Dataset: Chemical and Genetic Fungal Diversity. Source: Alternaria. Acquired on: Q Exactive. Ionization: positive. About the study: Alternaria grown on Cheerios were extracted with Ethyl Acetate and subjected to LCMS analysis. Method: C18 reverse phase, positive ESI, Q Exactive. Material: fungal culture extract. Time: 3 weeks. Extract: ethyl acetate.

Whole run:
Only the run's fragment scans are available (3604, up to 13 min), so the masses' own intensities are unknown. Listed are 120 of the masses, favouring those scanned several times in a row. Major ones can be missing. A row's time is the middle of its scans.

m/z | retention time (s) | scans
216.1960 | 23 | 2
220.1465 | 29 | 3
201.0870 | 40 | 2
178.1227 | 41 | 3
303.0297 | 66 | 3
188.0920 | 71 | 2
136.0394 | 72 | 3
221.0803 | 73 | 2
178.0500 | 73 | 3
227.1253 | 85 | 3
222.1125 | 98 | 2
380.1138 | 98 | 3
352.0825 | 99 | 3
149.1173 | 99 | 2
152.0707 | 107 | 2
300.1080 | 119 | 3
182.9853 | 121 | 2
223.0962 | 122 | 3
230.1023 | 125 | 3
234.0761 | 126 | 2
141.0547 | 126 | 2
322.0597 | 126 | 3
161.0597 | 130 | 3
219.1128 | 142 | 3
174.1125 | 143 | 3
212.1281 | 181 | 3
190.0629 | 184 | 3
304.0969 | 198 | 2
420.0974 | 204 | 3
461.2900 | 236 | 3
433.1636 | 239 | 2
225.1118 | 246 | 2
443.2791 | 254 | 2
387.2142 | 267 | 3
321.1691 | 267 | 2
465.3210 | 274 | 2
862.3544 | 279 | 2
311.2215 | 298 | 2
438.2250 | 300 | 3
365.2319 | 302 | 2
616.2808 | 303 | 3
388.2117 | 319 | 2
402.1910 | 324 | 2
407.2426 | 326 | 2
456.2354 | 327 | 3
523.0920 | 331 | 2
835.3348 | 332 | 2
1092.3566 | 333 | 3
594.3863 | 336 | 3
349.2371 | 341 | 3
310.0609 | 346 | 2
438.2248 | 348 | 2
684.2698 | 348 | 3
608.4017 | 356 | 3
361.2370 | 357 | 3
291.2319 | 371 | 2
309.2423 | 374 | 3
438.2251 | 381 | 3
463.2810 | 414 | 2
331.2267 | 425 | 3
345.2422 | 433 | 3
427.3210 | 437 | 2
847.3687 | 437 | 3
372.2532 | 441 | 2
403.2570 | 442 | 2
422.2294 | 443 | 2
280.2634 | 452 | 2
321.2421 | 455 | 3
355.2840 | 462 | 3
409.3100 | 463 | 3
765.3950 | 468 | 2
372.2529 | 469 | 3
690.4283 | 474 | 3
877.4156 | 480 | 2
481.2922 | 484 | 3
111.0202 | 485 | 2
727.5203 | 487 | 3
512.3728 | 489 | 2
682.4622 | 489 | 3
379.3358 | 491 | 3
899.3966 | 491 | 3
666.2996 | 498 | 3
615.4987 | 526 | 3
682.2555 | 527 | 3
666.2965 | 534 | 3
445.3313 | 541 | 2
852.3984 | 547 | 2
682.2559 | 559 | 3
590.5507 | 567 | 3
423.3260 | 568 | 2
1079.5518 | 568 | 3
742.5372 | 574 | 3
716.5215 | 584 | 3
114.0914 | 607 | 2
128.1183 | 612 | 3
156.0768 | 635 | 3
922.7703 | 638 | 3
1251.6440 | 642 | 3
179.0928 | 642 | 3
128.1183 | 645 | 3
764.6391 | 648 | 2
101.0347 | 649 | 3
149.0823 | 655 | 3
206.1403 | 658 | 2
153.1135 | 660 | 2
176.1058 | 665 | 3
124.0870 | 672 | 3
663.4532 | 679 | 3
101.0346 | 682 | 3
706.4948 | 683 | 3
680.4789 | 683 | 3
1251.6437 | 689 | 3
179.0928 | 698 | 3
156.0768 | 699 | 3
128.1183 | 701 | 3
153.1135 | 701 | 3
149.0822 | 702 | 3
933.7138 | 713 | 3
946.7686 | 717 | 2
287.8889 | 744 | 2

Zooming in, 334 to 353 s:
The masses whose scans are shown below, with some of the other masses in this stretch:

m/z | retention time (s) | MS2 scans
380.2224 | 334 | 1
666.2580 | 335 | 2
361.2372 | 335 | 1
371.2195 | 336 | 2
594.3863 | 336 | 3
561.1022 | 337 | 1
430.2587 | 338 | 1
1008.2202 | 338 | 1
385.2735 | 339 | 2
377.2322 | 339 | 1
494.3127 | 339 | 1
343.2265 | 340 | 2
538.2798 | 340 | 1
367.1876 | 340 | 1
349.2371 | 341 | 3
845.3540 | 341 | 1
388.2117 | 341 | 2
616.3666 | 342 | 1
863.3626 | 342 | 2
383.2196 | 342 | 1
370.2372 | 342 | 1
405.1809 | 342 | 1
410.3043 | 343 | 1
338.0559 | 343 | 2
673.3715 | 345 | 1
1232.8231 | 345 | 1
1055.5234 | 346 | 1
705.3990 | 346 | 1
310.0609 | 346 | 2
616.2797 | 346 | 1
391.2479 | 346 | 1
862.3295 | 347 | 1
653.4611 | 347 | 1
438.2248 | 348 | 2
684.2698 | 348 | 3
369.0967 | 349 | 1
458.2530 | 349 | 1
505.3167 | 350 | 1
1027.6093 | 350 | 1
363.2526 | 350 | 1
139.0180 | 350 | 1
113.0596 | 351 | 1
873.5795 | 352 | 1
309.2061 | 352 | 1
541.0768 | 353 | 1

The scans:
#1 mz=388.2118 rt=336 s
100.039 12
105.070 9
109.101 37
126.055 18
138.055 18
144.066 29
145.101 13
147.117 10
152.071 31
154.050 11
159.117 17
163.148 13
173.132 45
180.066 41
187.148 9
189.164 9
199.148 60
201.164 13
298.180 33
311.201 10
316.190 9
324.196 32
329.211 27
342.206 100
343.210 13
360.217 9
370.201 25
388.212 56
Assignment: Composition C22H30NO5+; not identified further.
Peak formulas, by exact mass:
  100.039 = C4H6NO2+
  105.070 = C8H9+
  109.101 = C8H13+
  126.055 = C6H8NO2+
  138.055 = C7H8NO2+
  144.066 = C6H10NO3+
  145.101 = C11H13+
  147.117 = C11H15+
  152.071 = C8H10NO2+
  154.050 = C7H8NO3+
  159.117 = C12H15+
  163.148 = C12H19+
  173.132 = C13H17+
  180.066 = C9H10NO3+
  187.148 = C14H19+
  189.164 = C14H21+
  199.148 = C15H19+
  201.164 = C15H21+
  298.180 = C19H24NO2+ (loss of C3H6O3)
  311.201 = C21H27O2+ (loss of CH3NO3)
  316.190 = C19H26NO3+ (loss of C3H4O2)
  324.196 = C21H26NO2+ (loss of CH2O2 + H2O)
  329.211 = C21H29O3+ (loss of CHNO2)
  342.206 = C21H28NO3+ (loss of CH2O2)
  360.217 = C21H30NO4+ (loss of CO)
  370.201 = C22H28NO4+ (loss of H2O)
  388.212 = C22H30NO5+ (precursor)

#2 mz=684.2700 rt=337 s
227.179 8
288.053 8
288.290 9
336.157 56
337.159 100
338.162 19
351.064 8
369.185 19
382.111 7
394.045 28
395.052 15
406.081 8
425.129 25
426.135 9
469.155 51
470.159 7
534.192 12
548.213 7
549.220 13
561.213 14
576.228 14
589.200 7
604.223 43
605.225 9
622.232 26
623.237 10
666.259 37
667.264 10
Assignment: Formula C33H38FN5O10 ([M+H]+), rings plus double bonds: 17. No structure assigned.
Peak formulas, by exact mass:
  227.179 = C17H23+
  288.053 = C12H7FN5O3+
  336.157 = C13H23FN3O6+
  394.045 = C16H11FN2O9+•
  425.129 = C23H20FNO6+•
  469.155 = C19H25N4O10+
  548.213 = C28H30N5O7+
  549.220 = C25H33N4O10+
  576.228 = C26H34N5O10+
  589.200 = C32H30FN2O8+
  666.259 = C33H37FN5O9+ (loss of H2O)

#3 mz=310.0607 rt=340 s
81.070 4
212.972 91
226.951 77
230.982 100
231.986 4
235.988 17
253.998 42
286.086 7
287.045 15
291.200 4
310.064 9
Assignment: Likely inorganic or metal-containing ion.

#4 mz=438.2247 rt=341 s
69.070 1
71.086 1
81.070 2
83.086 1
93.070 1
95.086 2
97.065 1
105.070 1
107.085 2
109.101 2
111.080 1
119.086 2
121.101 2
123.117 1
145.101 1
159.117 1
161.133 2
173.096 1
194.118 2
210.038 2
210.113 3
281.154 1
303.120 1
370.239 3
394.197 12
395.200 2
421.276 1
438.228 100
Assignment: Formula candidates: C19H37NO8P+ 0.82; C24H33NNaO5+ 0.11. Top candidate: [M+H]+ of C19H36NO8P. Under C19H37NO8P+: fragment formulas: 394.197 C17H33NO7P+, 303.120 C10H24O8P+, 210.113 C11H16NO3+, 194.118 C11H16NO2+, 173.096 C12H13O+, 161.133 C12H17+, 159.117 C12H15+, 145.101 C11H13+, 123.117 C9H15+, 121.101 C9H13+, 119.086 C9H11+, 111.080 C7H11O+, 109.101 C8H13+, 107.085 C8H11+, 105.070 C8H9+, 97.065 C6H9O+, 95.086 C7H11+, 93.070 C7H9+, 83.086 C6H11+, 81.070 C6H9+, 71.086 C5H11+, 69.070 C5H9+. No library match.

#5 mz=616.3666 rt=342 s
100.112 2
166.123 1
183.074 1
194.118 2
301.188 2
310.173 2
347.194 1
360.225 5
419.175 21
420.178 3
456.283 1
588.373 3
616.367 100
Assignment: Likely formula C30H51N5O7 ([M+Na]+, ion C30H51N5NaO7+).

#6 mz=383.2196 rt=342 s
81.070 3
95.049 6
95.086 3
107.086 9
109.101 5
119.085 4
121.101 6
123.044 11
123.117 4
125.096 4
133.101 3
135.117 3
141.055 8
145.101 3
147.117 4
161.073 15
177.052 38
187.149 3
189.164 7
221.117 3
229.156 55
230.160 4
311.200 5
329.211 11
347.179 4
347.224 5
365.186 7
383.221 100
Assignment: Likely formula C22H32O4 ([M+Na]+, ion C22H32NaO4+).
Peak formulas, by exact mass:
  81.070 = C6H9+
  95.049 = C6H7O+
  95.086 = C7H11+
  107.086 = C8H11+
  109.101 = C8H13+
  119.085 = C9H11+
  121.101 = C9H13+
  123.044 = C7H7O2+
  123.117 = C9H15+
  125.096 = C8H13O+
  133.101 = C10H13+
  135.117 = C10H15+
  141.055 = C7H9O3+
  145.101 = C11H13+
  147.117 = C11H15+
  177.052 = C8H10NaO3+
  187.149 = C14H19+
  189.164 = C14H21+
  221.117 = C13H17O3+
  229.156 = C14H22NaO+
  311.200 = C21H27O2+
  329.211 = C21H29O3+ (loss of CH3NaO)
  383.221 = C22H32NaO4+ (precursor)

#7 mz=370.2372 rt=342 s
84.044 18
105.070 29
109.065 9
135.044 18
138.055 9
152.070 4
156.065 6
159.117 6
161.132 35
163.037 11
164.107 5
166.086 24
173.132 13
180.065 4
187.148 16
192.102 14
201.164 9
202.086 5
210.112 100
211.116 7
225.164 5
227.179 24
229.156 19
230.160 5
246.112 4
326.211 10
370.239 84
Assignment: Composition C23H32NO3+; not identified further.
Peak formulas, by exact mass:
  84.044 = C4H6NO+
  105.070 = C8H9+
  109.065 = C7H9O+
  135.044 = C8H7O2+
  138.055 = C7H8NO2+
  152.070 = C8H10NO2+
  156.065 = C7H10NO3+
  159.117 = C12H15+
  161.132 = C12H17+
  164.107 = C10H14NO+
  166.086 = C9H12NO2+
  173.132 = C13H17+
  180.065 = C9H10NO3+
  187.148 = C14H19+
  192.102 = C11H14NO2+
  201.164 = C15H21+
  202.086 = C12H12NO2+
  210.112 = C11H16NO3+
  225.164 = C17H21+
  227.179 = C17H23+
  246.112 = C14H16NO3+
  326.211 = C21H28NO2+ (loss of C2H4O)
  370.239 = C23H32NO3+ (precursor)

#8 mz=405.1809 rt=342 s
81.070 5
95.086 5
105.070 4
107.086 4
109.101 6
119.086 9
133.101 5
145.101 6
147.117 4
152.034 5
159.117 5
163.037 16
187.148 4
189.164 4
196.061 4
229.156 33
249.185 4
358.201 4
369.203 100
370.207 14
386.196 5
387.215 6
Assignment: Likely formula C21H31ClO4 ([M+Na]+, ion C21H31ClNaO4+). Class: Prenol lipids.
Peak formulas, by exact mass:
  81.070 = C6H9+
  95.086 = C7H11+
  105.070 = C8H9+
  107.086 = C8H11+
  109.101 = C8H13+
  119.086 = C9H11+
  133.101 = C10H13+
  145.101 = C11H13+
  147.117 = C11H15+
  159.117 = C12H15+
  163.037 = C7H8NaO3+
  187.148 = C14H19+
  189.164 = C14H21+
  229.156 = C14H22NaO+
  249.185 = C16H25O2+
  369.203 = C21H30NaO4+ (loss of HCl)

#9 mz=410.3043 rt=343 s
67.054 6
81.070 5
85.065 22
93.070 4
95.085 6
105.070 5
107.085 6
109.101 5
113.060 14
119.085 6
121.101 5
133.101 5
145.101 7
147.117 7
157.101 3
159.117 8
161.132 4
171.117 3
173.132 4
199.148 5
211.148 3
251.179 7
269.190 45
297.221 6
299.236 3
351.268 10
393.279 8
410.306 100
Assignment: Tentative composition C27H40NO2+.
Peak formulas, by exact mass:
  67.054 = C5H7+
  81.070 = C6H9+
  85.065 = C5H9O+
  93.070 = C7H9+
  95.085 = C7H11+
  105.070 = C8H9+
  107.085 = C8H11+
  109.101 = C8H13+
  113.060 = C6H9O2+
  119.085 = C9H11+
  121.101 = C9H13+
  133.101 = C10H13+
  145.101 = C11H13+
  147.117 = C11H15+
  157.101 = C12H13+
  159.117 = C12H15+
  161.132 = C12H17+
  171.117 = C13H15+
  173.132 = C13H17+
  199.148 = C15H19+
  211.148 = C16H19+
  251.179 = C19H23+
  269.190 = C19H25O+
  297.221 = C21H29O+
  299.236 = C21H31O+
  351.268 = C25H35O+ (loss of C2H5NO)
  393.279 = C27H37O2+ (loss of NH3)
  410.306 = C27H40NO2+ (precursor)

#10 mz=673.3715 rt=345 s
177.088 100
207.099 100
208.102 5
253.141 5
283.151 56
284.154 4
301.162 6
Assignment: Formula candidates: C39H54NaO8+ 0.25. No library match.

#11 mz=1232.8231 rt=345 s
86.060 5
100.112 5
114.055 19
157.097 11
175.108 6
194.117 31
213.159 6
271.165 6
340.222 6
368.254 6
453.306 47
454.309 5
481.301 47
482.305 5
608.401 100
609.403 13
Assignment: Likely formula C31H53N5O7 ([2M+NH4]+, ion C62H110N11O14+). Another ion of the same compound would help confirm this.
Peak formulas, by exact mass:
  86.060 = C4H8NO+
  100.112 = C6H14N+
  114.055 = C5H8NO2+
  157.097 = C7H13N2O2+
  175.108 = C7H15N2O3+
  194.117 = C11H16NO2+
  213.159 = C11H21N2O2+
  271.165 = C13H23N2O4+
  340.222 = C17H30N3O4+
  368.254 = C19H34N3O4+

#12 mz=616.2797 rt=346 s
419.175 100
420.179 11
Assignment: Formula candidates: C29H48NO9P2+ 0.26. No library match.

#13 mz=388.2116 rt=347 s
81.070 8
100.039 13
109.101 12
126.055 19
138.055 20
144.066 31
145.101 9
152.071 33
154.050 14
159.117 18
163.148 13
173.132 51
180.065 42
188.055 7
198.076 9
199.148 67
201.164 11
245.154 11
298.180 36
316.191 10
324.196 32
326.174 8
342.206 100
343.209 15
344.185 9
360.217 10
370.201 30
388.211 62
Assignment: Composition C22H30NO5+; not identified further.
Peak formulas, by exact mass:
  81.070 = C6H9+
  100.039 = C4H6NO2+
  109.101 = C8H13+
  126.055 = C6H8NO2+
  138.055 = C7H8NO2+
  144.066 = C6H10NO3+
  145.101 = C11H13+
  152.071 = C8H10NO2+
  154.050 = C7H8NO3+
  159.117 = C12H15+
  163.148 = C12H19+
  173.132 = C13H17+
  180.065 = C9H10NO3+
  188.055 = C7H10NO5+
  198.076 = C9H12NO4+
  199.148 = C15H19+
  201.164 = C15H21+
  245.154 = C16H21O2+
  298.180 = C19H24NO2+ (loss of C3H6O3)
  316.191 = C19H26NO3+ (loss of C3H4O2)
  324.196 = C21H26NO2+ (loss of CH2O2 + H2O)
  326.174 = C20H24NO3+ (loss of C2H6O2)
  342.206 = C21H28NO3+ (loss of CH2O2)
  344.185 = C20H26NO4+ (loss of C2H4O)
  360.217 = C21H30NO4+ (loss of CO)
  370.201 = C22H28NO4+ (loss of H2O)
  388.211 = C22H30NO5+ (precursor)

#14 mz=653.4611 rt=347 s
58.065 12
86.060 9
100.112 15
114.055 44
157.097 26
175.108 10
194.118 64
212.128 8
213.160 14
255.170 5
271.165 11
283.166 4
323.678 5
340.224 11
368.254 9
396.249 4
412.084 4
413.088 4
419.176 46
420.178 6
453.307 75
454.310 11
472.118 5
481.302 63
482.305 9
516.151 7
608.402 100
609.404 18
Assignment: Tentative composition C33H61N6O7+.
Peak formulas, by exact mass:
  58.065 = C3H8N+
  86.060 = C4H8NO+
  100.112 = C6H14N+
  114.055 = C5H8NO2+
  157.097 = C7H13N2O2+
  175.108 = C7H15N2O3+
  194.118 = C11H16NO2+
  212.128 = C11H18NO3+
  213.160 = C11H21N2O2+
  255.170 = C13H23N2O3+
  271.165 = C13H23N2O4+
  368.254 = C19H34N3O4+
  396.249 = C20H34N3O5+
  453.307 = C23H41N4O5+
  481.302 = C24H41N4O6+
  608.402 = C31H54N5O7+ (loss of C2H7N)

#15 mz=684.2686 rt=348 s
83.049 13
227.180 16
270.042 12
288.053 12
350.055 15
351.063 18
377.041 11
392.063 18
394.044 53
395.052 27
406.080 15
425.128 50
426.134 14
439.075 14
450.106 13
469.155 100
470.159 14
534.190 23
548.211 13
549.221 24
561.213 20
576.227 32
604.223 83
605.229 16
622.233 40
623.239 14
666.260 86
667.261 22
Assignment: Neutral losses: H2O to 666.260. Small ions: 83.049 C5H7O+. Formula: undetermined. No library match.

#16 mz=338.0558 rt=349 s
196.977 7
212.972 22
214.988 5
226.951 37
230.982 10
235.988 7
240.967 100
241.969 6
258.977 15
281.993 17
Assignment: Likely inorganic or metal-containing ion.

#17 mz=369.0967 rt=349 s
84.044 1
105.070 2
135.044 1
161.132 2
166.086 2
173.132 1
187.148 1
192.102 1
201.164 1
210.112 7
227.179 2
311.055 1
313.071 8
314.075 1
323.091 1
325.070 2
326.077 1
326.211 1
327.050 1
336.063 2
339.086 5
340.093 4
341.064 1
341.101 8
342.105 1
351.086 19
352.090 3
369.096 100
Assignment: Likely formula C20H16O7 ([M+H]+, ion C20H17O7+).
Peak formulas, by exact mass:
  105.070 = C8H9+
  135.044 = C8H7O2+
  311.055 = C17H11O6+ (loss of C3H6O)
  313.071 = C17H13O6+ (loss of C3H4O)
  323.091 = C19H15O5+ (loss of CH2O2)
  325.070 = C18H13O6+ (loss of C2H4O)
  327.050 = C17H11O7+ (loss of C3H6)
  339.086 = C19H15O6+ (loss of CH2O)
  340.093 = C19H16O6+•
  341.101 = C19H17O6+ (loss of CO)
  351.086 = C20H15O6+ (loss of H2O)
  369.096 = C20H17O7+ (precursor)

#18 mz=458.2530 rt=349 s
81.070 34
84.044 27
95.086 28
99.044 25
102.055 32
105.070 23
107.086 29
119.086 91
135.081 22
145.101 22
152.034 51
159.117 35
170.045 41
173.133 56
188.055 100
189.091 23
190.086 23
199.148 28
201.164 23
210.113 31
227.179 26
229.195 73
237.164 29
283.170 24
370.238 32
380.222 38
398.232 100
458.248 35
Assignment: Likely formula C26H35NO6 ([M+H]+, ion C26H36NO6+).
Peak formulas, by exact mass:
  81.070 = C6H9+
  84.044 = C4H6NO+
  95.086 = C7H11+
  99.044 = C5H7O2+
  102.055 = C4H8NO2+
  105.070 = C8H9+
  107.086 = C8H11+
  119.086 = C9H11+
  135.081 = C9H11O+
  145.101 = C11H13+
  152.034 = C7H6NO3+
  159.117 = C12H15+
  170.045 = C7H8NO4+
  173.133 = C13H17+
  188.055 = C7H10NO5+
  189.091 = C12H13O2+
  190.086 = C11H12NO2+
  199.148 = C15H19+
  201.164 = C15H21+
  210.113 = C11H16NO3+
  227.179 = C17H23+
  229.195 = C17H25+
  237.164 = C18H21+
  283.170 = C19H23O2+
  370.238 = C23H32NO3+ (loss of C3H4O3)
  380.222 = C24H30NO3+ (loss of C2H6O3)
  398.232 = C24H32NO4+ (loss of C2H4O2)

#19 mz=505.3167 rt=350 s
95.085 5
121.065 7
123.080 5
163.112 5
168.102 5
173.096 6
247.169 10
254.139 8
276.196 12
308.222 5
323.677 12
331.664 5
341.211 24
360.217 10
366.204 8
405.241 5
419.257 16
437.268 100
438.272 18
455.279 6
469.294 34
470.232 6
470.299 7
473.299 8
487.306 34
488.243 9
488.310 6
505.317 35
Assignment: Likely formula C29H44O7 ([M+H]+, ion C29H45O7+).
Peak formulas, by exact mass:
  95.085 = C7H11+
  121.065 = C8H9O+
  123.080 = C8H11O+
  163.112 = C11H15O+
  173.096 = C12H13O+
  247.169 = C16H23O2+
  341.211 = C22H29O3+
  405.241 = C27H33O3+
  419.257 = C28H35O3+
  437.268 = C28H37O4+
  455.279 = C28H39O5+
  469.294 = C29H41O5+ (loss of 2 H2O)
  487.306 = C29H43O6+ (loss of H2O)
  505.317 = C29H45O7+ (precursor)

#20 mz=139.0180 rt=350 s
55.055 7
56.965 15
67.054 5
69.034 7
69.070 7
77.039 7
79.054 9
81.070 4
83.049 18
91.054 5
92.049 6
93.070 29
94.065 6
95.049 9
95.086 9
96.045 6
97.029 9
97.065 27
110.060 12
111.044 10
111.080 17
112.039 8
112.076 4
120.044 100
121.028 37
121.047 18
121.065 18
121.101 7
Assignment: Likely calcium adduct ion: CaC4H7N2O+. A better scan would help confirm this.

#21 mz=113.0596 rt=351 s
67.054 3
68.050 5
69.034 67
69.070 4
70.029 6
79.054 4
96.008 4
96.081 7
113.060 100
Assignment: [M+H-H2O]+ of C6H10O3; best candidate, uncertain: (Hydroxyethyl)methacrylate, C=C(C)C(=O)OCCO.
Possible structures for C6H10O3 [M+H-H2O]+ (probability):
  (Hydroxyethyl)methacrylate, C=C(C)C(=O)OCCO 0.67
  something else 0.33
Peak formulas, by exact mass:
  67.054 = C5H7+ (loss of CH2O2)
  69.034 = C4H5O+ (loss of C2H4O)
  69.070 = C5H9+ (loss of CO2)
  113.060 = C6H9O2+ (precursor)

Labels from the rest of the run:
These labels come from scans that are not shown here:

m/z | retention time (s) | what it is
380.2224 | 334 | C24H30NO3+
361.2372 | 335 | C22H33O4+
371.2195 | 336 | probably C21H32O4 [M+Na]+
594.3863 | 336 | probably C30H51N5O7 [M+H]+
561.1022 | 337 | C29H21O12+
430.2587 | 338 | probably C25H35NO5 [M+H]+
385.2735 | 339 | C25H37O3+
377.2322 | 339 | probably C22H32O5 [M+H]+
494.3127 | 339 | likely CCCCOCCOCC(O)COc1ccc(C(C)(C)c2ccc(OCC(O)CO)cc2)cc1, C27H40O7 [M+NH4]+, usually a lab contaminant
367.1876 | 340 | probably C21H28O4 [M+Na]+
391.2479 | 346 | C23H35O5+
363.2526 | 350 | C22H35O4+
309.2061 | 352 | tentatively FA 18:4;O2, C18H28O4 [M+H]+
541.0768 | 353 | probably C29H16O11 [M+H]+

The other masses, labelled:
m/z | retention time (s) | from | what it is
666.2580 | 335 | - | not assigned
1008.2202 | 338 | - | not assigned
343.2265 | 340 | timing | probably [M+H-H2O]+ of the molecule that gives 383.2196 (C22H32O4)
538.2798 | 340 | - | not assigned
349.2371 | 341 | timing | probably [M+H]+ of the molecule that gives 371.2195 (C21H32O4)
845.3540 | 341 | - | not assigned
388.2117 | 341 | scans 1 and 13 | C22H30NO5+
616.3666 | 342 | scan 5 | probably C30H51N5O7 [M+Na]+
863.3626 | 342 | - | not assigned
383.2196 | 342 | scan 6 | probably C22H32O4 [M+Na]+
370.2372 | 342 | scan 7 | C23H32NO3+
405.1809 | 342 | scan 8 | probably C21H31ClO4 [M+Na]+
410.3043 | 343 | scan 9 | tentatively C27H40NO2+
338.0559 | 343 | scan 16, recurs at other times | probably an inorganic or metal-containing ion (perhaps background, or a peak's tail)
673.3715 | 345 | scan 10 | not assigned
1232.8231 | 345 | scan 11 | probably C31H53N5O7 [2M+NH4]+
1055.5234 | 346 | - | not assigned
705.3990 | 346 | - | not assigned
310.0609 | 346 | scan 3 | probably an inorganic or metal-containing ion
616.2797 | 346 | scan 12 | not assigned
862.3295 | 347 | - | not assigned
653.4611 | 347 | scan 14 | tentatively C33H61N6O7+
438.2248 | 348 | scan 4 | not assigned
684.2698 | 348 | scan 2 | probably C33H38FN5O10 [M+H]+
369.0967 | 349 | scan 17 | probably C20H16O7 [M+H]+
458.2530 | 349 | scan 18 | probably C26H35NO6 [M+H]+
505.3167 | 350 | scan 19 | probably C29H44O7 [M+H]+
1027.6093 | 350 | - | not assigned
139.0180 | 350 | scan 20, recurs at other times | probably a calcium adduct ion (perhaps background, or a peak's tail)
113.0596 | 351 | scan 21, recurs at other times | tentatively (Hydroxyethyl)methacrylate, C6H10O3 [M+H-H2O]+, usually a lab contaminant (perhaps background, or a peak's tail)
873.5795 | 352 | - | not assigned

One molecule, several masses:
- At 336 s, 2 masses probably come from one molecule, C21H32O4: 371.2195 [M+Na]+ and 349.2371 [M+H]+.
- At 342 s, 2 masses probably come from one molecule, C22H32O4: 383.2196 [M+Na]+ and 343.2265 [M+H-H2O]+.